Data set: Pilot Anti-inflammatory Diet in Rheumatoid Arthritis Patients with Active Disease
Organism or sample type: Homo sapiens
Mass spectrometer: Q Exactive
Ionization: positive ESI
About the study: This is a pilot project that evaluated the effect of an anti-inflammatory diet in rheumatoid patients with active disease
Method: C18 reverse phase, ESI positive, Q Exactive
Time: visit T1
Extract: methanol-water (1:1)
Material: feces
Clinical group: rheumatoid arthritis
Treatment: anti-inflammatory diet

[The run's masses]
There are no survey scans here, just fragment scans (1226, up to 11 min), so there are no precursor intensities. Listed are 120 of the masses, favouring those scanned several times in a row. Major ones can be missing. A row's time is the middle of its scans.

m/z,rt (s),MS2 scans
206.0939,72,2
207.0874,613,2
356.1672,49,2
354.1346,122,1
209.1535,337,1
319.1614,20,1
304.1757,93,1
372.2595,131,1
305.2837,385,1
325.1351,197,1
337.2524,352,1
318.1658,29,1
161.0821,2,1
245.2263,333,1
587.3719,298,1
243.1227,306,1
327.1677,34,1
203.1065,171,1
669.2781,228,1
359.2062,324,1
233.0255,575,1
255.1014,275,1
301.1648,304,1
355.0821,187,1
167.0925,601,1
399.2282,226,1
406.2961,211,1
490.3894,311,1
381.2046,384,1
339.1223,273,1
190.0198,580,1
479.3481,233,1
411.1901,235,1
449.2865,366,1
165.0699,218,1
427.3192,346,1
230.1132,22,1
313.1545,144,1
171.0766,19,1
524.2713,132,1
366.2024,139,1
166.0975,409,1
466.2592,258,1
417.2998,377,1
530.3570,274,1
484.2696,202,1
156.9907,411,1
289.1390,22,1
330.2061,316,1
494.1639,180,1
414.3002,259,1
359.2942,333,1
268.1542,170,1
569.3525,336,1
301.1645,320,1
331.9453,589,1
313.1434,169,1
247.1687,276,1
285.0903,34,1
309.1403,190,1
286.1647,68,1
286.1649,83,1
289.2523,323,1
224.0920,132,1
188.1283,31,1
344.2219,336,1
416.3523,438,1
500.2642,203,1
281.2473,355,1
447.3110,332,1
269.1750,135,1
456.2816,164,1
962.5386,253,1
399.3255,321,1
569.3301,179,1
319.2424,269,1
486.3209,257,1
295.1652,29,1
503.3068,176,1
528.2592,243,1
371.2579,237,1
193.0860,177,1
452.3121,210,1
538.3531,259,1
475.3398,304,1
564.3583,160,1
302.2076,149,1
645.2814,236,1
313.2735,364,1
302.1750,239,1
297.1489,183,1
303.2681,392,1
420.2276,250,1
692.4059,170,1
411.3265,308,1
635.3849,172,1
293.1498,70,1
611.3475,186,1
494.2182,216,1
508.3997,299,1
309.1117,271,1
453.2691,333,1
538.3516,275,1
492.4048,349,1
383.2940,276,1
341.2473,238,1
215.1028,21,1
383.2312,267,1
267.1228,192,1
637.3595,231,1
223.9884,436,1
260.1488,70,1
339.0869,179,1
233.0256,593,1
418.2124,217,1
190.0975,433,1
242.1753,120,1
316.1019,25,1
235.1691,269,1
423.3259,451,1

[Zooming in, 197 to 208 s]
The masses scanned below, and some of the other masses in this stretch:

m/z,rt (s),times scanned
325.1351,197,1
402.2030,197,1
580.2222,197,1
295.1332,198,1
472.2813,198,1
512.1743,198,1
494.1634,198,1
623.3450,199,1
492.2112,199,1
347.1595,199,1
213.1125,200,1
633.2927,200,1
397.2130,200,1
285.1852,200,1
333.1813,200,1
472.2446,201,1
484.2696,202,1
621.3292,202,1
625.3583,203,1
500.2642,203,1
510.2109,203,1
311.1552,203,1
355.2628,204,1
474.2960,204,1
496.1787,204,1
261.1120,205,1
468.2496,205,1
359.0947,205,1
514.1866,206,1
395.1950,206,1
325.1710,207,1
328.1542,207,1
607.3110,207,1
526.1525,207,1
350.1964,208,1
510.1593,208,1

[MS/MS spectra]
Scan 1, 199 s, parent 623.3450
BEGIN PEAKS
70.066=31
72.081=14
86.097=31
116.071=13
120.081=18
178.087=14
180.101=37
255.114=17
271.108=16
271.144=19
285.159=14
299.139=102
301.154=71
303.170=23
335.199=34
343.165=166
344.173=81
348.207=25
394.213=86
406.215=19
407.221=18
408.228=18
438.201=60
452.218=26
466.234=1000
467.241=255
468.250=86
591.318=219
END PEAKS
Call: Tentative composition C34H47N4O7+. Confidence 0.66.
Assigned peaks:
  299.139: C17H19N2O3+
  343.165: C19H23N2O4+
  394.213: C23H28N3O3+
  466.234: C26H32N3O5+ (loss of C8H15NO2)
  467.241: C26H33N3O5+•
  468.250: C26H34N3O5+ (loss of C8H13NO2)
  591.318: C33H43N4O6+ (loss of CH4O)

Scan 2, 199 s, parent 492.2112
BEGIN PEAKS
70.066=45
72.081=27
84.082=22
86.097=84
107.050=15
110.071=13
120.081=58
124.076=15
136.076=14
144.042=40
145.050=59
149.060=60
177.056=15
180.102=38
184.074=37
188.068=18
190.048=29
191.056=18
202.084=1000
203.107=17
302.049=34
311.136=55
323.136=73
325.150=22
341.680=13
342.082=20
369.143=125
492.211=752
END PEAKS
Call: By mass alone: 145.050 C6H9O4+, 120.081 C8H10N+, 86.097 C5H12N+.

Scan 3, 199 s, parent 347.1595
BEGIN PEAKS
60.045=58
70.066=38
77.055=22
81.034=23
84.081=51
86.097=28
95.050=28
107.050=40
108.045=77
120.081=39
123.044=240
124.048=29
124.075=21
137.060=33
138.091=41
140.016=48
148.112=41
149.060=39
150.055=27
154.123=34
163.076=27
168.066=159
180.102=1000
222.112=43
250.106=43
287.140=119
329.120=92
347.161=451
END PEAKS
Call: Tentative composition C18H23N2O5+. A better scan would help confirm this. Confidence 0.85.
Assigned peaks:
  60.045: C2H6NO+
  84.081: C5H10N+
  108.045: C6H6NO+
  123.044: C7H7O2+
  138.091: C8H12NO+
  148.112: C10H14N+ (loss of C8H9NO5)
  168.066: C8H10NO3+ (loss of C10H13NO2)
  180.102: C10H14NO2+ (loss of C8H9NO3)
  222.112: C12H16NO3+ (loss of C6H7NO2)
  287.140: C16H19N2O3+ (loss of C2H4O2)
  347.161: C18H23N2O5+ (precursor)

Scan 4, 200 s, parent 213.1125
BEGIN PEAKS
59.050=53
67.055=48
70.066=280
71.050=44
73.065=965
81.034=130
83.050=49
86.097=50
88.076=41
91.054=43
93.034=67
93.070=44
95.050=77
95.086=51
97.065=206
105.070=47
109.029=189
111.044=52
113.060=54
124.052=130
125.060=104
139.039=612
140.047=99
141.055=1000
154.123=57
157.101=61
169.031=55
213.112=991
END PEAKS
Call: By mass alone: 141.055 C7H9O3+, 139.039 C7H7O3+, 125.060 C7H9O2+, 113.060 C6H9O2+, 111.044 C6H7O2+, 109.029 C6H5O2+, 97.065 C6H9O+, 95.086 C7H11+, 95.050 C6H7O+, 93.034 C6H5O+, 81.034 C5H5O+.

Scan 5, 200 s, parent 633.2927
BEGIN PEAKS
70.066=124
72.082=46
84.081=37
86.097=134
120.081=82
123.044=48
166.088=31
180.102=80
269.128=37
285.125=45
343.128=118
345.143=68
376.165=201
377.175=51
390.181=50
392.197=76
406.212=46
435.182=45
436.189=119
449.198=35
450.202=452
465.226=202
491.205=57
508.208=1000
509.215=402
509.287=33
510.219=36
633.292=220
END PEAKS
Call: Tentative composition C34H41N4O8+. Confidence 0.59.
Assigned peaks:
  70.066: C4H8N+
  72.082: C4H10N+
  86.097: C5H12N+
  120.081: C8H10N+
  123.044: C7H7O2+
  180.102: C10H14NO2+
  376.165: C22H22N3O3+
  377.175: C24H25O4+
  390.181: C23H24N3O3+
  392.197: C23H26N3O3+
  406.212: C24H28N3O3+
  435.182: C26H27O6+ (loss of C8H14N4O2)
  450.202: C25H28N3O5+ (loss of C9H13NO3)
  508.208: C27H30N3O7+ (loss of C7H11NO)
  509.215: C27H31N3O7+•
  633.292: C34H41N4O8+ (precursor)

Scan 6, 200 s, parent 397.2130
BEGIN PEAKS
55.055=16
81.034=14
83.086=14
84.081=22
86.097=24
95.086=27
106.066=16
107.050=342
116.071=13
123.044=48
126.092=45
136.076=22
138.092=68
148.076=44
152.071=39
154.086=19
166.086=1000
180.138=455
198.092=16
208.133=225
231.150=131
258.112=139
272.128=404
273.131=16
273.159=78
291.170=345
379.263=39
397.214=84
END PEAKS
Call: Tentative composition C23H29N2O4+. Confidence 0.61.
Assigned peaks:
  107.050: C7H7O+
  123.044: C7H7O2+
  126.092: C7H12NO+
  138.092: C8H12NO+
  148.076: C9H10NO+
  166.086: C9H12NO2+
  180.138: C11H18NO+
  208.133: C12H18NO2+ (loss of C11H11NO2)
  231.150: C14H19N2O+ (loss of C9H10O3)
  258.112: C15H16NO3+ (loss of C8H13NO)
  272.128: C16H18NO3+ (loss of C7H11NO)
  291.170: C16H23N2O3+ (loss of C7H6O)
  397.214: C23H29N2O4+ (precursor)

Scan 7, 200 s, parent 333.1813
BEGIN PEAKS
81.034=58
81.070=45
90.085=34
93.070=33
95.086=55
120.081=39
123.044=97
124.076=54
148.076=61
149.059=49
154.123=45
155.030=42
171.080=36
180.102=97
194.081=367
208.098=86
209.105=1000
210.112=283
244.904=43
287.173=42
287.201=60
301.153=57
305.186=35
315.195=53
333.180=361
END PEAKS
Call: Tentative composition C18H25N2O4+. Confidence 0.52.
Assigned peaks:
  81.034: C5H5O+
  81.070: C6H9+
  95.086: C7H11+
  123.044: C7H7O2+
  124.076: C7H10NO+
  148.076: C9H10NO+ (loss of C9H15NO3)
  149.059: C9H9O2+ (loss of C9H16N2O2)
  154.123: C9H16NO+ (loss of C9H9NO3)
  180.102: C10H14NO2+ (loss of C8H11NO2)
  194.081: C10H12NO3+ (loss of C8H13NO)
  208.098: C11H14NO3+ (loss of C7H11NO)
  209.105: C11H15NO3+•
  210.112: C11H16NO3+ (loss of C7H9NO)
  333.180: C18H25N2O4+ (precursor)

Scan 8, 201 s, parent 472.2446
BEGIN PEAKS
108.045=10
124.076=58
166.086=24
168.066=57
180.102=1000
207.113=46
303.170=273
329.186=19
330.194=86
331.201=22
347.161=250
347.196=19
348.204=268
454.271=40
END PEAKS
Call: Tentative composition C25H34N3O6+. A better scan would help confirm this. Confidence 0.75.
Assigned peaks:
  124.076: C7H10NO+
  168.066: C8H10NO3+
  180.102: C10H14NO2+
  207.113: C11H15N2O2+
  303.170: C17H23N2O3+ (loss of C8H11NO3)
  347.161: C18H23N2O5+ (loss of C7H11NO)
  348.204: C19H28N2O4+•

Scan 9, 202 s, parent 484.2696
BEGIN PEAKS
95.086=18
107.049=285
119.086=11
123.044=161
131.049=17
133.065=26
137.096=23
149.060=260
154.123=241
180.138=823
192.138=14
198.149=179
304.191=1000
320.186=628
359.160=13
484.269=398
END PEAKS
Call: Composition C28H38NO6+; not identified further. Confidence 0.96.
Assigned peaks:
  107.049: C7H7O+
  123.044: C7H7O2+
  149.060: C9H9O2+
  154.123: C9H16NO+
  180.138: C11H18NO+
  198.149: C11H20NO2+
  304.191: C18H26NO3+ (loss of C10H12O3)
  320.186: C18H26NO4+ (loss of C10H12O2)
  484.269: C28H38NO6+ (precursor)

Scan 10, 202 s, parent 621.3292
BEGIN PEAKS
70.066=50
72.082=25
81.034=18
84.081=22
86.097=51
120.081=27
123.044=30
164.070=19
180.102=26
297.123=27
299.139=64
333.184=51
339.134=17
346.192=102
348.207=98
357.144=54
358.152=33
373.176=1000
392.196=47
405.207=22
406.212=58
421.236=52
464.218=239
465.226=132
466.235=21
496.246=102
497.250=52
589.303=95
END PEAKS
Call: Tentative composition C34H45N4O7+. Confidence 0.74.
Assigned peaks:
  70.066: C4H8N+
  86.097: C5H12N+
  299.139: C17H19N2O3+
  346.192: C22H24N3O+
  348.207: C22H26N3O+
  373.176: C20H25N2O5+
  392.196: C23H26N3O3+
  406.212: C24H28N3O3+
  464.218: C26H30N3O5+ (loss of C8H15NO2)
  496.246: C27H34N3O6+ (loss of C7H11NO)
  589.303: C33H41N4O6+ (loss of CH4O)

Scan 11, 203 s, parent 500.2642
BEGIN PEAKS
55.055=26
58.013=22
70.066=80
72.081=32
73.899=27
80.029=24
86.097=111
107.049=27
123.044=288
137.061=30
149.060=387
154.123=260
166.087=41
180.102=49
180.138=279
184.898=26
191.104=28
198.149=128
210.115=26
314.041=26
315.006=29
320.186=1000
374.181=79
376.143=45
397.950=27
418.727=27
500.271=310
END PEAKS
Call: Formula candidates: C28H38NO7+ 0.68. Under C28H38NO7+: assigned ions: 320.186 C18H26NO4+, 198.149 C11H20NO2+, 180.138 C11H18NO+, 180.102 C10H14NO2+, 166.087 C9H12NO2+, 154.123 C9H16NO+, 149.060 C9H9O2+, 123.044 C7H7O2+.

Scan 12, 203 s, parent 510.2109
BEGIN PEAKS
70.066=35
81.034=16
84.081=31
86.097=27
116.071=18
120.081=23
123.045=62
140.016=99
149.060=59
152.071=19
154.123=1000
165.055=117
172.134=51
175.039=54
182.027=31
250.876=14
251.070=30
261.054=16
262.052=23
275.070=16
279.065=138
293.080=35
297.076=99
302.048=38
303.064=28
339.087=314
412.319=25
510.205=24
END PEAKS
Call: By mass alone: 172.134 C9H18NO2+, 154.123 C9H16NO+, 123.045 C7H7O2+.

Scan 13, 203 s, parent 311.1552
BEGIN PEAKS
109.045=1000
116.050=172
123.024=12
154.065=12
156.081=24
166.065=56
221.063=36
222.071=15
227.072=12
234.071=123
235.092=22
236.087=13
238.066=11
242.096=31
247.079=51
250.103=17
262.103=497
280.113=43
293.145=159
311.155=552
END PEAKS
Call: Tentative: N-desmethyl-citalopram (C19H19FN2O, [M+H]+), CNCCCC1(c2ccc(F)cc2)OCc2cc(C#N)ccc21, or a close isomer.
Assigned peaks:
  109.045: C7H6F+
  154.065: C11H8N+ (loss of C8H12FNO)
  156.081: C11H10N+ (loss of C8H10FNO)
  166.065: C12H8N+ (loss of C7H12FNO)
  222.071: C15H9FN+ (loss of C4H11NO)
  234.071: C16H9FN+
  236.087: C16H11FN+ (loss of C3H9NO)
  238.066: C15H9FNO+ (loss of C4H11N)
  250.103: C17H13FN+ (loss of C2H7NO)
  262.103: C18H13FN+
  293.145: C19H18FN2+ (loss of H2O)
  311.155: C19H20FN2O+ (precursor)

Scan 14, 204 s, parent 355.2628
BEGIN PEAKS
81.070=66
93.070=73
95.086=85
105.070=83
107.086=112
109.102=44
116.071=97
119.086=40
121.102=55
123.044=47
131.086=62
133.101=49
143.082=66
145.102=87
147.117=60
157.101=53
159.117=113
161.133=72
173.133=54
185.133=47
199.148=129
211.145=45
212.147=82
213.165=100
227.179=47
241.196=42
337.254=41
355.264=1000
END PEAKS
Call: Mass differences fit H2O to 337.254. By mass alone: 173.133 C13H17+, 161.133 C12H17+, 159.117 C12H15+, 157.101 C12H13+, 147.117 C11H15+, 145.102 C11H13+, 143.082 C6H11N2O2+, 133.101 C10H13+, 131.086 C10H11+, 123.044 C7H7O2+, 121.102 C9H13+, 119.086 C9H11+, 116.071 C5H10NO2+, 109.102 C8H13+, 107.086 C8H11+, 105.070 C8H9+, 95.086 C7H11+, 93.070 C7H9+, 81.070 C6H9+.

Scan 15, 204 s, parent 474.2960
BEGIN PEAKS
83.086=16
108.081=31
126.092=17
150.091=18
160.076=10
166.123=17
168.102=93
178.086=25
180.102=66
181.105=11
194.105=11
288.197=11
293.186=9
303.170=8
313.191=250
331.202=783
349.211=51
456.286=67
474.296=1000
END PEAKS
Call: Tentative composition C26H40N3O5+. Another ion of the same compound would help confirm this. Confidence 0.52.
Assigned peaks:
  168.102: C9H14NO2+
  180.102: C10H14NO2+
  313.191: C19H25N2O2+ (loss of C7H15NO3)
  331.202: C19H27N2O3+ (loss of C7H13NO2)
  456.286: C26H38N3O4+ (loss of H2O)
  474.296: C26H40N3O5+ (precursor)

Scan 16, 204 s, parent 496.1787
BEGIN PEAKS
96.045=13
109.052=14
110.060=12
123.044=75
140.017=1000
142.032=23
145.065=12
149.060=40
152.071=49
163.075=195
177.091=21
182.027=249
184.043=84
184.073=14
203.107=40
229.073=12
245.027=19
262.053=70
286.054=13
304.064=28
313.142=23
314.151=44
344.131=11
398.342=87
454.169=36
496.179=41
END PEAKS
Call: Formula candidates: C27H30NO6S+ 0.82. Under C27H30NO6S+: assigned product ions: 262.053 C13H12NO3S+, 203.107 C13H15O2+, 184.043 C8H10NO2S+, 182.027 C8H8NO2S+, 163.075 C10H11O2+, 152.071 C8H10NO2+, 140.017 C6H6NOS+, 123.044 C7H7O2+.

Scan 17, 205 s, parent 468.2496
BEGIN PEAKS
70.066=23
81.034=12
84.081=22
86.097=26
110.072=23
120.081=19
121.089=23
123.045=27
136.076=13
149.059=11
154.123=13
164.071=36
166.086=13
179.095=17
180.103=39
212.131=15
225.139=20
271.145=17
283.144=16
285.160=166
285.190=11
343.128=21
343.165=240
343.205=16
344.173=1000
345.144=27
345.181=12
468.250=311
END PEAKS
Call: Formula candidates: C26H34N3O5+ 0.46.

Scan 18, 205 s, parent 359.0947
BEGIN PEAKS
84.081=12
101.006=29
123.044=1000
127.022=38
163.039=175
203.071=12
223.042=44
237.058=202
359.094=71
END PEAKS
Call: Precursor ion composition C19H19O5S+; no structure assigned.
Assigned peaks:
  123.044: C7H7O2+
  163.039: C9H7O3+ (loss of C10H12O2S)
  223.042: C11H11O3S+ (loss of C8H8O2)
  237.058: C12H13O3S+ (loss of C7H6O2)
  359.094: C19H19O5S+ (precursor)

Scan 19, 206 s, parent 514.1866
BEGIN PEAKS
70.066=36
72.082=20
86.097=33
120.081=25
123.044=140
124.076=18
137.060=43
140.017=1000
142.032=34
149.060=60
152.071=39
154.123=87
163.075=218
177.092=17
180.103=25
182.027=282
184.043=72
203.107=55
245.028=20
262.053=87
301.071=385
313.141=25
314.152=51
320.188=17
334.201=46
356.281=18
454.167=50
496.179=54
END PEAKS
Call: By mass alone: 154.123 C9H16NO+, 123.044 C7H7O2+. Formula candidates: C25H33NNaO7S+ 0.42.

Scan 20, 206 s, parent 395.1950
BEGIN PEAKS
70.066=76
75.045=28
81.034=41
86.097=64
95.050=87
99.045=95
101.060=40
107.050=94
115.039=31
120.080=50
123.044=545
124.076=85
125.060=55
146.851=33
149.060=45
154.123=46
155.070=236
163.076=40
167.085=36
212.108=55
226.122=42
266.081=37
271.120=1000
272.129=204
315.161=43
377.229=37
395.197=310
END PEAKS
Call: By mass alone: 155.070 C8H11O3+, 125.060 C7H9O2+, 124.076 C7H10NO+, 123.044 C7H7O2+, 107.050 C7H7O+, 99.045 C5H7O2+, 95.050 C6H7O+, 86.097 C5H12N+, 70.066 C4H8N+. Formula candidates: C23H27N2O4+ 0.11.

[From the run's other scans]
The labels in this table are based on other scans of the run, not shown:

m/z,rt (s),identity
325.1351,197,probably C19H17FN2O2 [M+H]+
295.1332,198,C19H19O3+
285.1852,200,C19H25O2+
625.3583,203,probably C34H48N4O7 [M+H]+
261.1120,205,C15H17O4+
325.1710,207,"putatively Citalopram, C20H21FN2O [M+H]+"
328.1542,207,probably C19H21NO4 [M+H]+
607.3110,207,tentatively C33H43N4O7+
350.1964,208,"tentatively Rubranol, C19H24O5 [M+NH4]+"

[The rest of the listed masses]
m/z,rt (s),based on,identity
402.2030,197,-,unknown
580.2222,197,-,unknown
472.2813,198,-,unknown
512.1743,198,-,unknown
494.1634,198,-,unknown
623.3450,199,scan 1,tentatively C34H47N4O7+
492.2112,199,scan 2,unknown
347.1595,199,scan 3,tentatively C18H23N2O5+
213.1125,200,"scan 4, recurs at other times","unknown (perhaps background, or a peak's tail)"
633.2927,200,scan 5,tentatively C34H41N4O8+
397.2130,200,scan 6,tentatively C23H29N2O4+
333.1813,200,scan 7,tentatively C18H25N2O4+
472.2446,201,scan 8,tentatively C25H34N3O6+
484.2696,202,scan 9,C28H38NO6+
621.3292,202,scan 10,tentatively C34H45N4O7+
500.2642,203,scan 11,unknown
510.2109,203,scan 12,unknown
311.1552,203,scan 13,"tentatively N-desmethyl-citalopram or an isomer, C19H19FN2O [M+H]+"
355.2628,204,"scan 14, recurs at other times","unknown (perhaps background, or a peak's tail)"
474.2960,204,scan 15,tentatively C26H40N3O5+
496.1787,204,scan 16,unknown
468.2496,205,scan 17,unknown
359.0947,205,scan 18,C19H19O5S+
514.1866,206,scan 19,unknown
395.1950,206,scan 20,unknown
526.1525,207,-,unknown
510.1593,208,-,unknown